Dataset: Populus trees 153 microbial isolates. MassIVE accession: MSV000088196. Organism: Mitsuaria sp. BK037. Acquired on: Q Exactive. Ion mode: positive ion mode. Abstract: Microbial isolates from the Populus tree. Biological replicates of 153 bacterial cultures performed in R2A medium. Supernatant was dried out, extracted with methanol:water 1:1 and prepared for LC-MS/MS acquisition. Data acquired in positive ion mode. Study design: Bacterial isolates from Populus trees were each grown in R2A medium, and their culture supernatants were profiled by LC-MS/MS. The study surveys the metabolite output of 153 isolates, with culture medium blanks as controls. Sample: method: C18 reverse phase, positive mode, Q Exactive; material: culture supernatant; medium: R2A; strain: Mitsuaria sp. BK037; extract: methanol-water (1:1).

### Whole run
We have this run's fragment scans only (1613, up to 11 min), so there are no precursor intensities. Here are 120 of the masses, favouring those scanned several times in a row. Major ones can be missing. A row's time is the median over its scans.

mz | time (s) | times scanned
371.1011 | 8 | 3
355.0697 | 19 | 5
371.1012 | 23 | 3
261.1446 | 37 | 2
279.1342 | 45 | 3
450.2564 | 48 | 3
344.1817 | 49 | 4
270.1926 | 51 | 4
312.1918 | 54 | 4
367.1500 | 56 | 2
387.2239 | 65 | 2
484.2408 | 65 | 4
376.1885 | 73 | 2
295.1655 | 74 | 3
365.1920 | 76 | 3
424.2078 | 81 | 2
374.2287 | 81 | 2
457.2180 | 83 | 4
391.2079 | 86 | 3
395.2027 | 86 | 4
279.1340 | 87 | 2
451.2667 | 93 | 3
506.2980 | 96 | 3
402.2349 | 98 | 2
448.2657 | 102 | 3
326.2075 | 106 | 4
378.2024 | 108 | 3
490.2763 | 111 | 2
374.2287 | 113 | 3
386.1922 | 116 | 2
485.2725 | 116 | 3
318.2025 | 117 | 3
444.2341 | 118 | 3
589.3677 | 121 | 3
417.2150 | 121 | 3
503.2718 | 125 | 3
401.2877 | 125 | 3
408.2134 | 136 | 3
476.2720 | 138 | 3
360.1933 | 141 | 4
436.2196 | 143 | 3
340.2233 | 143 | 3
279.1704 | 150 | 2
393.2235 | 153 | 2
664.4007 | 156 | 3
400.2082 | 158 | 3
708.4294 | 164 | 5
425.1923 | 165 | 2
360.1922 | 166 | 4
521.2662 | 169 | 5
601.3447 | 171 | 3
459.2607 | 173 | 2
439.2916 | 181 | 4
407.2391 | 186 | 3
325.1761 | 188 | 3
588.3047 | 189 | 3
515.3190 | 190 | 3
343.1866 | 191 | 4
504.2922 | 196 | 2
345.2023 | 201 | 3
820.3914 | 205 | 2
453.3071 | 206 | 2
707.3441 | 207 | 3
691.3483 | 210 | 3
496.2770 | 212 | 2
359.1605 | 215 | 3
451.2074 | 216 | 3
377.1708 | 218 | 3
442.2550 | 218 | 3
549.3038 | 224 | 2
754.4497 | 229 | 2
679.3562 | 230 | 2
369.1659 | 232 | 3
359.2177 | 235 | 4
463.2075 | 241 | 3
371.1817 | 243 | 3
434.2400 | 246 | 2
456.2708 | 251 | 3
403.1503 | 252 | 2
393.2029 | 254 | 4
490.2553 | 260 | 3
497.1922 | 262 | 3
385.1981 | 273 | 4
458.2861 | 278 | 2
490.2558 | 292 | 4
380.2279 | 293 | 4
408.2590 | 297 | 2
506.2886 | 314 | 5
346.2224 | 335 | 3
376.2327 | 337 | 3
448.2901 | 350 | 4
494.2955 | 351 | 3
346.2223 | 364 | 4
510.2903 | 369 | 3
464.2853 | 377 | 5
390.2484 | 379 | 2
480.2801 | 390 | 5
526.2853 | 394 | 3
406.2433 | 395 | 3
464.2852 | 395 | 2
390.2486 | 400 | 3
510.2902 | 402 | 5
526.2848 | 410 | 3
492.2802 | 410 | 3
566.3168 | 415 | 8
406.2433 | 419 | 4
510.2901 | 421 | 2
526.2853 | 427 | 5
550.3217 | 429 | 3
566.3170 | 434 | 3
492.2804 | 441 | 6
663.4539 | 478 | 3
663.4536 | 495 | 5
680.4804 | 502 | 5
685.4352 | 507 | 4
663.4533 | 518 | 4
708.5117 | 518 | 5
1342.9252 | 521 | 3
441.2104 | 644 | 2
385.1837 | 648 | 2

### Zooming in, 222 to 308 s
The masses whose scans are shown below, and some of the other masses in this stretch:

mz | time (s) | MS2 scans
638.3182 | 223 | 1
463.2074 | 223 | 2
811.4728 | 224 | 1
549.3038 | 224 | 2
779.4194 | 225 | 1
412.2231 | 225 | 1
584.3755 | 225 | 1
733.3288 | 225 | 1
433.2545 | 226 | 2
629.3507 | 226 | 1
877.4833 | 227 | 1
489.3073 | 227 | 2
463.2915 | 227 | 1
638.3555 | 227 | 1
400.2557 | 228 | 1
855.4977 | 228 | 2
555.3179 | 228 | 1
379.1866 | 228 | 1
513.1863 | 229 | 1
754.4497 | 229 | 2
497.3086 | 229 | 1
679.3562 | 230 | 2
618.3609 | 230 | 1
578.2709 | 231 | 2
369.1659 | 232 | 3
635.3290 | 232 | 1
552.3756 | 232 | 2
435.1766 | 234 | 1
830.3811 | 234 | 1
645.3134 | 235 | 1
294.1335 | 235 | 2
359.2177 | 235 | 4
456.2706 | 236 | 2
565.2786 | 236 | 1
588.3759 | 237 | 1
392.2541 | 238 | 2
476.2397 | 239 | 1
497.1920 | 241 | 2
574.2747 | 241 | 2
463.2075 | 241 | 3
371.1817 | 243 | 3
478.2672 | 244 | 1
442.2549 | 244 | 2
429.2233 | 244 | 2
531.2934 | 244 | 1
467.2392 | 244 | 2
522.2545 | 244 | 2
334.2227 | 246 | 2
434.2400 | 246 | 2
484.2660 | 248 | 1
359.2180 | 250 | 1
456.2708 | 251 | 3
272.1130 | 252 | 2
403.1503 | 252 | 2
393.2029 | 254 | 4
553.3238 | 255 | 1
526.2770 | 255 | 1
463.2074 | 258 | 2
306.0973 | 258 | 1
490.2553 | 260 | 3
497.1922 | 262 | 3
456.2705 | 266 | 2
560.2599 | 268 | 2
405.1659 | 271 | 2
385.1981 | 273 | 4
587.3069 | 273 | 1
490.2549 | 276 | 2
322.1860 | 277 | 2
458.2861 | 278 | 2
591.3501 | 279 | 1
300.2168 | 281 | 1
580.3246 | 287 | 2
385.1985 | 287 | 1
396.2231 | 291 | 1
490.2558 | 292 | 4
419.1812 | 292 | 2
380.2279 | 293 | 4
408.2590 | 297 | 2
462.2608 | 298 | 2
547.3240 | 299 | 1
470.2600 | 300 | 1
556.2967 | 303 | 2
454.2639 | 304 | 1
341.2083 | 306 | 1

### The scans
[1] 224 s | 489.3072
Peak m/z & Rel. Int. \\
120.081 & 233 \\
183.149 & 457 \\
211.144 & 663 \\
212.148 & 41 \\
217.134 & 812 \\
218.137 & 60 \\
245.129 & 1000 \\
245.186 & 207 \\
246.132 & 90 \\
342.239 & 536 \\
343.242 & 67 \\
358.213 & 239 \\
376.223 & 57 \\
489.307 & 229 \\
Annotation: Likely formula C26H40N4O5 ([M+H]+, ion C26H41N4O5+). Likely class: Polypeptides.
Assigned peaks:
  m/z 183.149 C10H19N2O+
  m/z 211.144 C11H19N2O2+
  m/z 217.134 C13H17N2O+
  m/z 245.129 C14H17N2O2+
  m/z 245.186 C12H25N2O3+
  m/z 342.239 C17H32N3O4+
  m/z 358.213 C20H28N3O3+
  m/z 376.223 C20H30N3O4+
  m/z 489.307 precursor

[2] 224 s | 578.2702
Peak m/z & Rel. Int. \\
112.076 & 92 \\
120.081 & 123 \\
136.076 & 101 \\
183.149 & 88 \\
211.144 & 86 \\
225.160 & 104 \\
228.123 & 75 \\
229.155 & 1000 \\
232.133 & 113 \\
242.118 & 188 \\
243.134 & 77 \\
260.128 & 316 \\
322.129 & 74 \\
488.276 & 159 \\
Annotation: Low-mass fragments fit 136.076 C8H10NO+, 112.076 C6H10NO+. Formula candidates: C28H40N3O10+ 0.09.

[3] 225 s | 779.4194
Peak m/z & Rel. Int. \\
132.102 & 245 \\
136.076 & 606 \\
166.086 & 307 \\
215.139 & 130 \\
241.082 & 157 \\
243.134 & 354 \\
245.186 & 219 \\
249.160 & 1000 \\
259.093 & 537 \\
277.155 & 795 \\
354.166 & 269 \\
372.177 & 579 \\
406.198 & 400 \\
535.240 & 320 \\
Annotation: Likely formula C37H58N6O12 ([M+H]+, ion C37H59N6O12+).
Assigned peaks:
  m/z 132.102 C6H14NO2+
  m/z 136.076 C8H10NO+
  m/z 166.086 C9H12NO2+
  m/z 215.139 C10H19N2O3+
  m/z 241.082 C10H13N2O5+
  m/z 243.134 C11H19N2O4+
  m/z 245.186 C12H25N2O3+
  m/z 249.160 C14H21N2O2+
  m/z 259.093 C10H15N2O6+
  m/z 277.155 C15H21N2O3+
  m/z 354.166 C16H24N3O6+
  m/z 372.177 C16H26N3O7+
  m/z 406.198 C20H28N3O6+
  m/z 535.240 C25H35N4O9+

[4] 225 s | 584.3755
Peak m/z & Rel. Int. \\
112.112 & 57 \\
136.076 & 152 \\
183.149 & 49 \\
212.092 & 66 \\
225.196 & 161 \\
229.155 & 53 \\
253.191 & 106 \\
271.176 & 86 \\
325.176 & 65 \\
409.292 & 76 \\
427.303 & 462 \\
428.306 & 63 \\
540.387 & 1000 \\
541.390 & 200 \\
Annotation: Mass differences fit CO2 to 540.387. Low-mass fragments fit 136.076 C8H10NO+, 112.112 C7H14N+.

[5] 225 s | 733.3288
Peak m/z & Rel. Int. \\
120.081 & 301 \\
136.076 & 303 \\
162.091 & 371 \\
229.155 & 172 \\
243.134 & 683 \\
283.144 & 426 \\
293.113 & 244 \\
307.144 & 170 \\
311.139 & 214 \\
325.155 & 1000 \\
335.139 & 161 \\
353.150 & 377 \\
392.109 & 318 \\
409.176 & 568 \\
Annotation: Low-mass fragments fit 136.076 C8H10NO+.

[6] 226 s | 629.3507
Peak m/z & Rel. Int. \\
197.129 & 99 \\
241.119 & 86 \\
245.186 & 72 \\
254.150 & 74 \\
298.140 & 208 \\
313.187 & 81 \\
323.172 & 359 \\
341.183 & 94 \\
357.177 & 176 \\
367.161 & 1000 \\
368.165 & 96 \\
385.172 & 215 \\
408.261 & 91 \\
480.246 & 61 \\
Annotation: Best ion formula, uncertain: C28H49N6O10+.
Assigned peaks:
  m/z 197.129 C10H17N2O2+
  m/z 241.119 C11H17N2O4+
  m/z 245.186 C12H25N2O3+
  m/z 254.150 C12H20N3O3+
  m/z 298.140 C13H20N3O5+
  m/z 323.172 C15H23N4O4+
  m/z 341.183 C15H25N4O5+
  m/z 385.172 C16H25N4O7+
  m/z 480.246 C22H34N5O7+

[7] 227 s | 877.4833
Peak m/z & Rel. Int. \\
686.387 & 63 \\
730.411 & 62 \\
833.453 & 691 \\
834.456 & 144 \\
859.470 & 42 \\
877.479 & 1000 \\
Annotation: Likely formula C43H66N8O10 ([M+Na]+, ion C43H66N8NaO10+).
Assigned peaks:
  m/z 859.470 C43H64N8NaO9+
  m/z 877.479 precursor

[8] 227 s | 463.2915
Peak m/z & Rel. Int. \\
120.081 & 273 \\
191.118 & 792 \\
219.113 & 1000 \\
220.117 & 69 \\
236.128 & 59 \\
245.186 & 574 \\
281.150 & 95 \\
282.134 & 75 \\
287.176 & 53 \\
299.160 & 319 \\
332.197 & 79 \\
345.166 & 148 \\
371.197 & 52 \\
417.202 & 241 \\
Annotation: Likely formula C24H38N4O5 ([M+H]+, ion C24H39N4O5+).
Structure candidates for C24H38N4O5 [M+H]+, most likely first:
  CC(C)CC(NC(=O)C(CC(C)C)NC(=O)C(Cc1ccccc1)NC(=O)C(C)N)C(=O)O (in silico) 0.09
  CCC(C)C(NC(=O)C(CC(C)C)NC(=O)C(Cc1ccccc1)NC(=O)C(C)N)C(=O)O (in silico) 0.03
  something else 0.88
Assigned peaks:
  m/z 191.118 C11H15N2O+
  m/z 219.113 C12H15N2O2+
  m/z 236.128 C13H18NO3+
  m/z 245.186 C12H25N2O3+
  m/z 281.150 C14H21N2O4+
  m/z 282.134 C14H20NO5+
  m/z 287.176 C17H23N2O2+
  m/z 299.160 C14H23N2O5+
  m/z 332.197 C18H26N3O3+
  m/z 371.197 C21H27N2O4+

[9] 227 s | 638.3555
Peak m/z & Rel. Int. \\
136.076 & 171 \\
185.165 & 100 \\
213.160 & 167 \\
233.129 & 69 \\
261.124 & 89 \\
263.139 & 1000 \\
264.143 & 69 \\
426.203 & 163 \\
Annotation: Likely formula C34H47N5O7 ([M+H]+, ion C34H48N5O7+). Likely class: Polypeptides.
Assigned peaks:
  m/z 136.076 C8H10NO+
  m/z 185.165 C10H21N2O+
  m/z 213.160 C11H21N2O2+
  m/z 233.129 C13H17N2O2+
  m/z 261.124 C14H17N2O3+
  m/z 263.139 C14H19N2O3+
  m/z 426.203 C23H28N3O5+

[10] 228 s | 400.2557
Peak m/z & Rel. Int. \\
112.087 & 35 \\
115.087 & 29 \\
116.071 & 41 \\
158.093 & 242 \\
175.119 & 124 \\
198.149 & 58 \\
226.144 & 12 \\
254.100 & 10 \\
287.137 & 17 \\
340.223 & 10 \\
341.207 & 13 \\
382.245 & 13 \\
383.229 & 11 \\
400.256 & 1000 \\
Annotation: Likely formula C18H33N5O5 ([M+H]+, ion C18H34N5O5+). Likely class: Carboxylic acids and derivatives.
Assigned peaks:
  m/z 112.087 C5H10N3+
  m/z 115.087 C5H11N2O+
  m/z 116.071 C5H10NO2+
  m/z 158.093 C6H12N3O2+
  m/z 175.119 C6H15N4O2+
  m/z 198.149 C11H20NO2+
  m/z 226.144 C12H20NO3+
  m/z 340.223 C17H30N3O4+
  m/z 341.207 C17H29N2O5+
  m/z 382.245 C18H32N5O4+
  m/z 383.229 C18H31N4O5+
  m/z 400.256 precursor

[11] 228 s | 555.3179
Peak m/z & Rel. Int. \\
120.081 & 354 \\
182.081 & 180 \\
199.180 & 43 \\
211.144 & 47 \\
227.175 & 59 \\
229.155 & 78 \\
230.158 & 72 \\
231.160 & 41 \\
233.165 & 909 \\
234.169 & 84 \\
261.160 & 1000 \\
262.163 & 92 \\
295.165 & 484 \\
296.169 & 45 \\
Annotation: The ion is C30H43N4O6+. Likely class: Polypeptides.
Assigned peaks:
  m/z 182.081 C9H12NO3+
  m/z 199.180 C11H23N2O+
  m/z 211.144 C11H19N2O2+
  m/z 227.175 C12H23N2O2+
  m/z 229.155 C11H21N2O3+
  m/z 231.160 C13H19N4+
  m/z 233.165 C14H21N2O+
  m/z 261.160 C15H21N2O2+
  m/z 295.165 C15H23N2O4+

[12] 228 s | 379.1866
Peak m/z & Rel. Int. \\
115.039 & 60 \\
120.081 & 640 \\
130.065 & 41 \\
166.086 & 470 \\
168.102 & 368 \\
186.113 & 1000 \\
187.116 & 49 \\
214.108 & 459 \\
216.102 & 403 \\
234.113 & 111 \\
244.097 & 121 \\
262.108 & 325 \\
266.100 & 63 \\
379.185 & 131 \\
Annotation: Likely formula C19H26N2O6 ([M+H]+, ion C19H27N2O6+).
Assigned peaks:
  m/z 115.039 C5H7O3+
  m/z 130.065 C9H8N+
  m/z 166.086 C9H12NO2+
  m/z 168.102 C9H14NO2+
  m/z 186.113 C9H16NO3+
  m/z 214.108 C10H16NO4+
  m/z 216.102 C13H14NO2+
  m/z 234.113 C13H16NO3+
  m/z 244.097 C14H14NO3+
  m/z 262.108 C14H16NO4+
  m/z 379.185 precursor

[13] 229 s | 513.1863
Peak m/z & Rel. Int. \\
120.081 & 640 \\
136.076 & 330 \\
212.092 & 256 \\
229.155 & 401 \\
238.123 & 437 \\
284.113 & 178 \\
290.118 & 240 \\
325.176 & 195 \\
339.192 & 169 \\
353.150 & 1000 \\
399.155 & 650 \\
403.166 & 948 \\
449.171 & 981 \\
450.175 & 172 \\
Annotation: Likely formula C26H28N2O9 ([M+H]+, ion C26H29N2O9+). Likely class: Carboxylic acids and derivatives.
Assigned peaks:
  m/z 136.076 C8H10NO+
  m/z 212.092 C10H14NO4+
  m/z 229.155 C11H21N2O3+
  m/z 238.123 C16H16NO+
  m/z 284.113 C13H18NO6+
  m/z 290.118 C19H16NO2+
  m/z 353.150 C20H21N2O4+
  m/z 399.155 C21H23N2O6+
  m/z 403.166 C24H23N2O4+
  m/z 449.171 C25H25N2O6+

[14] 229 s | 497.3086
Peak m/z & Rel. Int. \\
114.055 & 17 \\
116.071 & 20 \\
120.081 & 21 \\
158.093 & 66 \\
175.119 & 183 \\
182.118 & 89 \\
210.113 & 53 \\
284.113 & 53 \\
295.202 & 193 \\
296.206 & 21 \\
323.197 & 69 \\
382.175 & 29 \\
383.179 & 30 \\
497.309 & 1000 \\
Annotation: Low-mass fragments fit 158.093 C6H12N3O2+, 116.071 C5H10NO2+, 114.055 C5H8NO2+. Formula candidates: C23H41N6O6+ 0.31.

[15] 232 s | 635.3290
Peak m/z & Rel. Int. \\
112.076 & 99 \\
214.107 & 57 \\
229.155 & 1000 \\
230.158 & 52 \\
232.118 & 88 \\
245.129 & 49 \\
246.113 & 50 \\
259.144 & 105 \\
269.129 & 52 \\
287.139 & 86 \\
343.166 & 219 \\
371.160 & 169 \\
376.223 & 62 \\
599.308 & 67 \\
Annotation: Low-mass fragments fit 112.076 C6H10NO+. Formula candidates: C31H47N4O10+ 0.15.

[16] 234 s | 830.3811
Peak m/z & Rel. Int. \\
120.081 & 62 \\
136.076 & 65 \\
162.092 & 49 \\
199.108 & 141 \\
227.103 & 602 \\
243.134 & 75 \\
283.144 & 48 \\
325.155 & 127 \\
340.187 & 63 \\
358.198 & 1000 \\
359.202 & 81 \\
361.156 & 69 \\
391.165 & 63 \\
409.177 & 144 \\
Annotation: Low-mass fragments fit 136.076 C8H10NO+.

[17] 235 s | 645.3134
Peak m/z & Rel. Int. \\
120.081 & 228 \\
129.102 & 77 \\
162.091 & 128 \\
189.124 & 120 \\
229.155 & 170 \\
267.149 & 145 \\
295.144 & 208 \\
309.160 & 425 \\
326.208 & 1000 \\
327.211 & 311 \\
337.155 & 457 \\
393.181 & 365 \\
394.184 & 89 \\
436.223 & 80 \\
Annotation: Formula candidates: C32H45N4O10+ 0.15.

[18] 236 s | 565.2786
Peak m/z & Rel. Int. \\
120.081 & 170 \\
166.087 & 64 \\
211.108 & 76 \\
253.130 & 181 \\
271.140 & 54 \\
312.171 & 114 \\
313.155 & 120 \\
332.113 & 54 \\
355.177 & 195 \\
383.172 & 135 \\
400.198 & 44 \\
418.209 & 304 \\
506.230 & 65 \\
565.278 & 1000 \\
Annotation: Low-mass fragments fit 166.087 C9H12NO2+.

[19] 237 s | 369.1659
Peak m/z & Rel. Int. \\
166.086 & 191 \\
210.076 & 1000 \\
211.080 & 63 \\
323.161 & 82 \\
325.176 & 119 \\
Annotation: Likely formula C17H24N2O7 ([M+H]+, ion C17H25N2O7+). Likely class: Carboxylic acids and derivatives.
Assigned peaks:
  m/z 166.086 C9H12NO2+
  m/z 210.076 C10H12NO4+
  m/z 323.161 C16H23N2O5+
  m/z 325.176 C16H25N2O5+

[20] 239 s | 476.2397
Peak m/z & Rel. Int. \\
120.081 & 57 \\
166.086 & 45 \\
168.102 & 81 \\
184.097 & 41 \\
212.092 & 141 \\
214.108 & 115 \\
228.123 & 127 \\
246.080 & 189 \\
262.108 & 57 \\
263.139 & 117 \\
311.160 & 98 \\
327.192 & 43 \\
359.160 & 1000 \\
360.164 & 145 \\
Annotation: Formula candidates: C24H34N3O7+ 0.42.

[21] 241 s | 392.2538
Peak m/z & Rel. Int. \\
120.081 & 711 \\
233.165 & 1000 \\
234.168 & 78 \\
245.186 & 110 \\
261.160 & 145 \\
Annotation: [M+H]+ of C21H33N3O4; a weak lead is Phe-Leu-Leu, CC(C)CC(NC(=O)C(CC(C)C)NC(=O)C(N)Cc1ccccc1)C(=O)O or something close to it.
Structure candidates for C21H33N3O4 [M+H]+, most likely first:
  Phe-Leu-Leu, CC(C)CC(NC(=O)C(CC(C)C)NC(=O)C(N)Cc1ccccc1)C(=O)O 0.34
  Phe-Leu-Ile, CCC(C)C(NC(=O)C(CC(C)C)NC(=O)C(N)Cc1ccccc1)C(=O)O 0.14
  Phe-Ile-Leu, CCC(C)C(NC(=O)C(N)Cc1ccccc1)C(=O)NC(CC(C)C)C(=O)O 0.08
  Phe-Ile-Ile, CCC(C)C(NC(=O)C(NC(=O)C(N)Cc1ccccc1)C(C)CC)C(=O)O 0.05
  something else 0.39
Assigned peaks:
  m/z 233.165 C14H21N2O+
  m/z 245.186 C12H25N2O3+
  m/z 261.160 C15H21N2O2+

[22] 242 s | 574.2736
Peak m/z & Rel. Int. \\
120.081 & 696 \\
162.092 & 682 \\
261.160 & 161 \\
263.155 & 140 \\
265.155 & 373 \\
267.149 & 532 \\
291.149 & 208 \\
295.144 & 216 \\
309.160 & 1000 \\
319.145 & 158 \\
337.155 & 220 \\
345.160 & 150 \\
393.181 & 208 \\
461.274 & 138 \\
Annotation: Likely formula C29H39N3O9 ([M+H]+, ion C29H40N3O9+).
Assigned peaks:
  m/z 162.092 C10H12NO+
  m/z 261.160 C15H21N2O2+
  m/z 263.155 C18H19N2+
  m/z 265.155 C14H21N2O3+
  m/z 267.149 C17H19N2O+
  m/z 291.149 C19H19N2O+
  m/z 295.144 C18H19N2O2+
  m/z 309.160 C19H21N2O2+
  m/z 319.145 C20H19N2O2+
  m/z 337.155 C20H21N2O3+
  m/z 393.181 C23H25N2O4+

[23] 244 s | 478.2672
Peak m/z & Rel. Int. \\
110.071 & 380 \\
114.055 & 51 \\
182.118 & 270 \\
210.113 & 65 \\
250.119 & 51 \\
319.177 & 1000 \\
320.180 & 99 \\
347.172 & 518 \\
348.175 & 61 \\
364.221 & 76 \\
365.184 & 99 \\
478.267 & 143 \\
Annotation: Low-mass fragments fit 114.055 C5H8NO2+, 110.071 C5H8N3+.

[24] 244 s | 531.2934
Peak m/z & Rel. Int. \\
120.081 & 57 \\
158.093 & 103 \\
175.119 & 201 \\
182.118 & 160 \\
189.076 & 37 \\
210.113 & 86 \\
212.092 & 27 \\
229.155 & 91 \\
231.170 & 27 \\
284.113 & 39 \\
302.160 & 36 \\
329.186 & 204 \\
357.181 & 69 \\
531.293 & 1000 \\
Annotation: Low-mass fragments fit 158.093 C6H12N3O2+. Formula candidates: C26H39N6O6+ 0.35.

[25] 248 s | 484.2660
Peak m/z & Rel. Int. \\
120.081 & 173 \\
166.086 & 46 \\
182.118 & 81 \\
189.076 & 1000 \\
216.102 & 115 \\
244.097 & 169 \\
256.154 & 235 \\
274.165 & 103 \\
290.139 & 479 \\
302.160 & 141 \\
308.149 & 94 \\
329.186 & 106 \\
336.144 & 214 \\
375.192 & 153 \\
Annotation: Best ion formula, uncertain: C23H38N3O8+. Another ion of the same compound would help confirm this.
Assigned peaks:
  m/z 166.086 C9H12NO2+
  m/z 182.118 C10H16NO2+
  m/z 189.076 C8H13O5+
  m/z 216.102 C13H14NO2+
  m/z 244.097 C14H14NO3+
  m/z 256.154 C13H22NO4+
  m/z 274.165 C13H24NO5+
  m/z 290.139 C16H20NO4+
  m/z 302.160 C14H24NO6+
  m/z 308.149 C16H22NO5+
  m/z 336.144 C17H22NO6+
  m/z 375.192 C20H27N2O5+

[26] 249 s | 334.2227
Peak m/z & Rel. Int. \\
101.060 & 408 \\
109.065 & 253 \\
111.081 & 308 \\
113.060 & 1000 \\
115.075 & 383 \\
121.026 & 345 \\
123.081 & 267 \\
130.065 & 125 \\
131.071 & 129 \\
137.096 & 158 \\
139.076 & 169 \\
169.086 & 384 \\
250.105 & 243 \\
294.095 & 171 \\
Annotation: Likely formula C16H28O6 ([M+NH4]+, ion C16H32NO6+).
Assigned peaks:
  m/z 101.060 C5H9O2+
  m/z 109.065 C7H9O+
  m/z 111.081 C7H11O+
  m/z 113.060 C6H9O2+
  m/z 115.075 C6H11O2+
  m/z 123.081 C8H11O+
  m/z 131.071 C6H11O3+
  m/z 137.096 C9H13O+
  m/z 139.076 C8H11O2+
  m/z 169.086 C9H13O3+

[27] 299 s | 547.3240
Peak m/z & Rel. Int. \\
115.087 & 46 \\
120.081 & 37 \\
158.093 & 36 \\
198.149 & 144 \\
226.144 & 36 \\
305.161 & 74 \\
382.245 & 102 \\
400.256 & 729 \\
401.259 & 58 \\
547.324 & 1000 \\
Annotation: Likely formula C27H42N6O6 ([M+H]+, ion C27H43N6O6+).
Assigned peaks:
  m/z 115.087 C5H11N2O+
  m/z 158.093 C6H12N3O2+
  m/z 198.149 C11H20NO2+
  m/z 226.144 C12H20NO3+
  m/z 305.161 C15H21N4O3+
  m/z 382.245 C18H32N5O4+
  m/z 400.256 C18H34N5O5+
  m/z 547.324 precursor

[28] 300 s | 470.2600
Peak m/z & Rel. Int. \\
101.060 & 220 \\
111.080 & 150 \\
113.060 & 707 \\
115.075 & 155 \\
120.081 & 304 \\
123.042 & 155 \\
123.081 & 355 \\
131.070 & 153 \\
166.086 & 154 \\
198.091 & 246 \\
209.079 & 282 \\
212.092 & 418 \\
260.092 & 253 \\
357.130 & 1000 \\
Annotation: Low-mass fragments fit 131.070 C6H11O3+, 123.081 C8H11O+, 115.075 C6H11O2+, 113.060 C6H9O2+, 111.080 C7H11O+, 101.060 C5H9O2+.

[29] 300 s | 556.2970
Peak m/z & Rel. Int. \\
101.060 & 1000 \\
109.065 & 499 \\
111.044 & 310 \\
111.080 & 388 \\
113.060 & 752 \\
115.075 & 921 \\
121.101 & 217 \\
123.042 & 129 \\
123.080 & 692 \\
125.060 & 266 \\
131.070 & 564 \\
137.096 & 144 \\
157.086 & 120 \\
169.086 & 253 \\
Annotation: Formula candidates: C24H46NO13+ 0.88. If right, neutral C24H42O13, [M+NH4]+. Assuming C24H46NO13+: assigned product ions: 169.086 C9H13O3+, 157.086 C8H13O3+, 137.096 C9H13O+, 131.070 C6H11O3+, 125.060 C7H9O2+, 123.080 C8H11O+, 121.101 C9H13+, 115.075 C6H11O2+, 113.060 C6H9O2+, 111.080 C7H11O+, 111.044 C6H7O2+, 109.065 C7H9O+, 101.060 C5H9O2+.

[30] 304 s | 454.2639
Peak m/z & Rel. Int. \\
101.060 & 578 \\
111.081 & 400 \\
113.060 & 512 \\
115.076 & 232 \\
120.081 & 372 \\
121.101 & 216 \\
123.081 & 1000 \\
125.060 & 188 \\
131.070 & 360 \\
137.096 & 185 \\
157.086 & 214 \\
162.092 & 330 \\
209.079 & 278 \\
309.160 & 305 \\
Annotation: Low-mass fragments fit 157.086 C8H13O3+, 137.096 C9H13O+, 131.070 C6H11O3+, 125.060 C7H9O2+, 123.081 C8H11O+, 121.101 C9H13+, 115.076 C6H11O2+, 113.060 C6H9O2+, 111.081 C7H11O+, 101.060 C5H9O2+.

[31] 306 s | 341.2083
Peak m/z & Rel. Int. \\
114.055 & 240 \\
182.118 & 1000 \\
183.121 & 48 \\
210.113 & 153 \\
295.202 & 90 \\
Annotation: Likely formula C17H28N2O5 ([M+H]+, ion C17H29N2O5+).
Assigned peaks:
  m/z 114.055 C5H8NO2+
  m/z 182.118 C10H16NO2+
  m/z 210.113 C11H16NO3+
  m/z 295.202 C16H27N2O3+

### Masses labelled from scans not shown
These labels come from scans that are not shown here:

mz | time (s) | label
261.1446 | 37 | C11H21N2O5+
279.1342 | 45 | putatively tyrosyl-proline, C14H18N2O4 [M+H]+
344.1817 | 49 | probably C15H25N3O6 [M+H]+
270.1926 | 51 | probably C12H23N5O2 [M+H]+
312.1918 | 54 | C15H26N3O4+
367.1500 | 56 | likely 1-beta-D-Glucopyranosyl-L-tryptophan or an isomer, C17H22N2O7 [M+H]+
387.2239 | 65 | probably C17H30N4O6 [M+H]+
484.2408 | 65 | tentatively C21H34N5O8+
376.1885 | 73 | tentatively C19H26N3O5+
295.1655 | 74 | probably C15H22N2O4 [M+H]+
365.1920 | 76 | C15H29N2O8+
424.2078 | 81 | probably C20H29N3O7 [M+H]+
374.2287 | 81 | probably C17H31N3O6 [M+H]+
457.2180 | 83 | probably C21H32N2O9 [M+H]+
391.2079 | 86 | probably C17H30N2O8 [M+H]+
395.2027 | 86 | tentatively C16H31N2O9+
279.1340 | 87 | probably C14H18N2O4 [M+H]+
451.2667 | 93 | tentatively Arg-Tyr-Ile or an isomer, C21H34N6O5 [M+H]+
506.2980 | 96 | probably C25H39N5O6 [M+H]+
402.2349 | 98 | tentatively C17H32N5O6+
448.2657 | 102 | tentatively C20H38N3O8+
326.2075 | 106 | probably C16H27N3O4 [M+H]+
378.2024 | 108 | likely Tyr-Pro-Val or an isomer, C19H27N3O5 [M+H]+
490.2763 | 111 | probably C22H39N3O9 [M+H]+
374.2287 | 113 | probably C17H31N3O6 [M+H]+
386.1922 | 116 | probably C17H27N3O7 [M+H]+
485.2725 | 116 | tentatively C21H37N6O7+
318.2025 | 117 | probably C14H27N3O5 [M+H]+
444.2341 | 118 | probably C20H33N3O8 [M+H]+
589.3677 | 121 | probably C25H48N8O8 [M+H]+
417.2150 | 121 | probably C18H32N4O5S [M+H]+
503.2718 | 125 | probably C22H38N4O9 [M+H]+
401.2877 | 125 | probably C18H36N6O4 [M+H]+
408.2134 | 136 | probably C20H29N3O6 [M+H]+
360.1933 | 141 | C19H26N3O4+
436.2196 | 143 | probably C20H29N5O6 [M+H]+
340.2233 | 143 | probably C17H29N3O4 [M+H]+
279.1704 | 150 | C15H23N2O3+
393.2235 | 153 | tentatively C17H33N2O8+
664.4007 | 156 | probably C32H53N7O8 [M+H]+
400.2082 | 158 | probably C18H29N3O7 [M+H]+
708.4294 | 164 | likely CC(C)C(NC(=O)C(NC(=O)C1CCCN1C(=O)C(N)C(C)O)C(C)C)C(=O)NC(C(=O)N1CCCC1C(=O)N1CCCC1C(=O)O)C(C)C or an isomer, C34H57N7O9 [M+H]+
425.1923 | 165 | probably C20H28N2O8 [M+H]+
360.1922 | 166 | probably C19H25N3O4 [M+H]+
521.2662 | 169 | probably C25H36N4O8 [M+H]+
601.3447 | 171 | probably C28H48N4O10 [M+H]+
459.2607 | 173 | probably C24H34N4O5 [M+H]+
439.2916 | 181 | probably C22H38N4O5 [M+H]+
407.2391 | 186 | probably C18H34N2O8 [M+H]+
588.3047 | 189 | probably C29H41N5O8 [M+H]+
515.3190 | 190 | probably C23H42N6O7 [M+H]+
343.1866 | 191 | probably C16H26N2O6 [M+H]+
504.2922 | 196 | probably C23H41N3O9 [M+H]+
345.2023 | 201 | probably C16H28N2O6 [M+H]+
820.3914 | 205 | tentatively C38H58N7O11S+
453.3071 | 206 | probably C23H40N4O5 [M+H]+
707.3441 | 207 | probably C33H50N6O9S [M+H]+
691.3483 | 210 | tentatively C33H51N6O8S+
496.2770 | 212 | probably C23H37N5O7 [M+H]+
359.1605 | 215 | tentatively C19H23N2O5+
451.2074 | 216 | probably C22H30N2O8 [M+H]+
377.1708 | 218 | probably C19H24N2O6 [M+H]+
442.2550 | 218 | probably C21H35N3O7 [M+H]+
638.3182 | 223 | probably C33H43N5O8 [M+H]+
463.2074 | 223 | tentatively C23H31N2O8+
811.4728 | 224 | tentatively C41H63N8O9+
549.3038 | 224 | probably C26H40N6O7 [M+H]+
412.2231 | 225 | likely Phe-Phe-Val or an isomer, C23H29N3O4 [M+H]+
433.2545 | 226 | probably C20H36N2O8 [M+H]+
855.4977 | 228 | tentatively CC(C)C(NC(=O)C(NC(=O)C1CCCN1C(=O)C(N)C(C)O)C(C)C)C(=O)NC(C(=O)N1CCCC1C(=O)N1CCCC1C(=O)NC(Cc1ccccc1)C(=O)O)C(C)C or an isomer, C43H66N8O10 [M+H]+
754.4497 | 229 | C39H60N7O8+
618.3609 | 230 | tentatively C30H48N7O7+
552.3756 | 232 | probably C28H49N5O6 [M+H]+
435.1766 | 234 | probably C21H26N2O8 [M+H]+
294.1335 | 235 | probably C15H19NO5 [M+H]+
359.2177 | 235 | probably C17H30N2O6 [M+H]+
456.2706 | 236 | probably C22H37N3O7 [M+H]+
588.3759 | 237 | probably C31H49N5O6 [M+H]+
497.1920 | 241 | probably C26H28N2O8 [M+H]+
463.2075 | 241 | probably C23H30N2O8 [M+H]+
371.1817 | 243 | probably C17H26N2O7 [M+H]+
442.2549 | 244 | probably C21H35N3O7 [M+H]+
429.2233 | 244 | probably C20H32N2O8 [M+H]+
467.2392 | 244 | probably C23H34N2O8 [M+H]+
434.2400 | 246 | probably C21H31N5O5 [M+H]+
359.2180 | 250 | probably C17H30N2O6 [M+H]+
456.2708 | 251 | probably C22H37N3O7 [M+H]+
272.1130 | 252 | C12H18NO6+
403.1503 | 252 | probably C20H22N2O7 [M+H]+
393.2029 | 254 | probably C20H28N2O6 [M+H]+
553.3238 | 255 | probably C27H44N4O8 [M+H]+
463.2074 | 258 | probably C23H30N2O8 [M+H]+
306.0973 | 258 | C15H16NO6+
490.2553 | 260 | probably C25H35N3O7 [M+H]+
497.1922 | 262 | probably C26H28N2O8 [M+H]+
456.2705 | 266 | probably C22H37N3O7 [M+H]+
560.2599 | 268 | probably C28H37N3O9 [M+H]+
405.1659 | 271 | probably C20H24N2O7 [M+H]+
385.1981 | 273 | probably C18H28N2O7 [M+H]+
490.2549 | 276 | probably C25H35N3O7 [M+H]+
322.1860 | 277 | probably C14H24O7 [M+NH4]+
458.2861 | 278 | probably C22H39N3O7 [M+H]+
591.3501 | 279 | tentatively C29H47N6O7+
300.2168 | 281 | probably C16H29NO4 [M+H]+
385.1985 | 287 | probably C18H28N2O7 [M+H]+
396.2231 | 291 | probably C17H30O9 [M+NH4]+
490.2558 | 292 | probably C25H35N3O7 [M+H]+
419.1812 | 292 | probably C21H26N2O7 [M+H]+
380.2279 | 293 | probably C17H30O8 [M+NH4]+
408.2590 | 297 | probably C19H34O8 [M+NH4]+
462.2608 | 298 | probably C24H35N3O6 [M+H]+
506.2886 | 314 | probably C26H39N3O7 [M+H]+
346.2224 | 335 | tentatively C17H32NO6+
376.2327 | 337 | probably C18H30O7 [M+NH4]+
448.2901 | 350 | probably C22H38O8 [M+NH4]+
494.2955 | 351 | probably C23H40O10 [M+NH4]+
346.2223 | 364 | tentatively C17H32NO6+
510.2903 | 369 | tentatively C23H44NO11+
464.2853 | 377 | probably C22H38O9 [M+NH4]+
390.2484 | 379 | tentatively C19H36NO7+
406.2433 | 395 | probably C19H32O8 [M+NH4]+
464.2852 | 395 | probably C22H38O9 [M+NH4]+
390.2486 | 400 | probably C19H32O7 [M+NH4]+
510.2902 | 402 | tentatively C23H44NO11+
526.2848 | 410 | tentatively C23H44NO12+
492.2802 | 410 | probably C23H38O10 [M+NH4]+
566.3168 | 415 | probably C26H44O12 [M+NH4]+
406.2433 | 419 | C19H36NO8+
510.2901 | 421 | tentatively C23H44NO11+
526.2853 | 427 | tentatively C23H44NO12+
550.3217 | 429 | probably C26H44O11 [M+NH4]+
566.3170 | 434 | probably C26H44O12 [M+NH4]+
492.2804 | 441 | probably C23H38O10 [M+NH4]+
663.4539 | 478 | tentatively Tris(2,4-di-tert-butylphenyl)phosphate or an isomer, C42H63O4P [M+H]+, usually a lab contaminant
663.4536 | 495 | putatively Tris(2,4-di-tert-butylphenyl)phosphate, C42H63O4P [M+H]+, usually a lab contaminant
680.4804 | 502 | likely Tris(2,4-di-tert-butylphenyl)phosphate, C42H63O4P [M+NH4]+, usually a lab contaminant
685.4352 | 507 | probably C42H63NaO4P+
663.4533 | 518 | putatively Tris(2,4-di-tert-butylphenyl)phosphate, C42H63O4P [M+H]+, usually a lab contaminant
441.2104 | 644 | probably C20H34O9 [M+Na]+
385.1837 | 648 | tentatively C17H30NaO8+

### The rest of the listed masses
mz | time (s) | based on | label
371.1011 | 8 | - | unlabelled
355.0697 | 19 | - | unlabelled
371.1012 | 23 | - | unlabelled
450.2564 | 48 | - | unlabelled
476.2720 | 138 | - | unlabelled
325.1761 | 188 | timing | probably [M+H-H2O]+ of the molecule that gives 343.1866 (C16H26N2O6)
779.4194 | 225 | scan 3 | probably C37H58N6O12 [M+H]+
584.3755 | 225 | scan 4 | unlabelled
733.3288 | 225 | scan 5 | unlabelled
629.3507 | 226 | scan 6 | tentatively C28H49N6O10+
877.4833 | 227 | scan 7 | probably C43H66N8O10 [M+Na]+
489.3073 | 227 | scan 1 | probably C26H40N4O5 [M+H]+
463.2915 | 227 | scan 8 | probably C24H38N4O5 [M+H]+
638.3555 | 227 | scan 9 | probably C34H47N5O7 [M+H]+
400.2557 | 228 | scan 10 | probably C18H33N5O5 [M+H]+
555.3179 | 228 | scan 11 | C30H43N4O6+
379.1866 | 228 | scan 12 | probably C19H26N2O6 [M+H]+
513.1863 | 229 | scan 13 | probably C26H28N2O9 [M+H]+
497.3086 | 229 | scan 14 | unlabelled
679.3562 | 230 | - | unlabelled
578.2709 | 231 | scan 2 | unlabelled
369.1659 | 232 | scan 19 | probably C17H24N2O7 [M+H]+
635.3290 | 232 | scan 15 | unlabelled
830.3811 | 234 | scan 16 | unlabelled
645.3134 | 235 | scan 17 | unlabelled
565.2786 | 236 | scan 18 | unlabelled
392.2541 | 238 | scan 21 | tentatively Phe-Leu-Leu or an isomer, C21H33N3O4 [M+H]+
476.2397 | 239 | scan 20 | unlabelled
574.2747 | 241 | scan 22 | probably C29H39N3O9 [M+H]+
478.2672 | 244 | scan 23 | unlabelled
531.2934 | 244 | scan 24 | unlabelled
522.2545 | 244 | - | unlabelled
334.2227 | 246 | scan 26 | probably C16H28O6 [M+NH4]+
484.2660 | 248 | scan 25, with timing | probably [M+NH4]+ of the molecule that gives 467.2392 (C23H34N2O8)
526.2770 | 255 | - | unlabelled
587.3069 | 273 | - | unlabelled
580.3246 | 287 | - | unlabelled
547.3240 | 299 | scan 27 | probably C27H42N6O6 [M+H]+
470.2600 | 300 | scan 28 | unlabelled
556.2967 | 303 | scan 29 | unlabelled
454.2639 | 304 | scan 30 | unlabelled
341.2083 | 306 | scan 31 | probably C17H28N2O5 [M+H]+
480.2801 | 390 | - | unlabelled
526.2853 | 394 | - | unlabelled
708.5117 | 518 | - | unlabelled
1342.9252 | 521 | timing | probably [2M+NH4]+ of the molecule that gives 663.4533 (putatively Tris(2,4-di-tert-butylphenyl)phosphate), usually a lab contaminant

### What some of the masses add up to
- At 191 s, 2 masses probably come from one molecule, C16H26N2O6: 343.1866 [M+H]+ and 325.1761 [M+H-H2O]+.
- At 244 s, 2 masses probably come from one molecule, C23H34N2O8: 467.2392 [M+H]+ and 484.2660 [M+NH4]+.
- At 518 s, 2 masses probably come from one molecule, putatively Tris(2,4-di-tert-butylphenyl)phosphate (C42H63O4P), usually a lab contaminant: 663.4533 [M+H]+ and 1342.9252 [2M+NH4]+.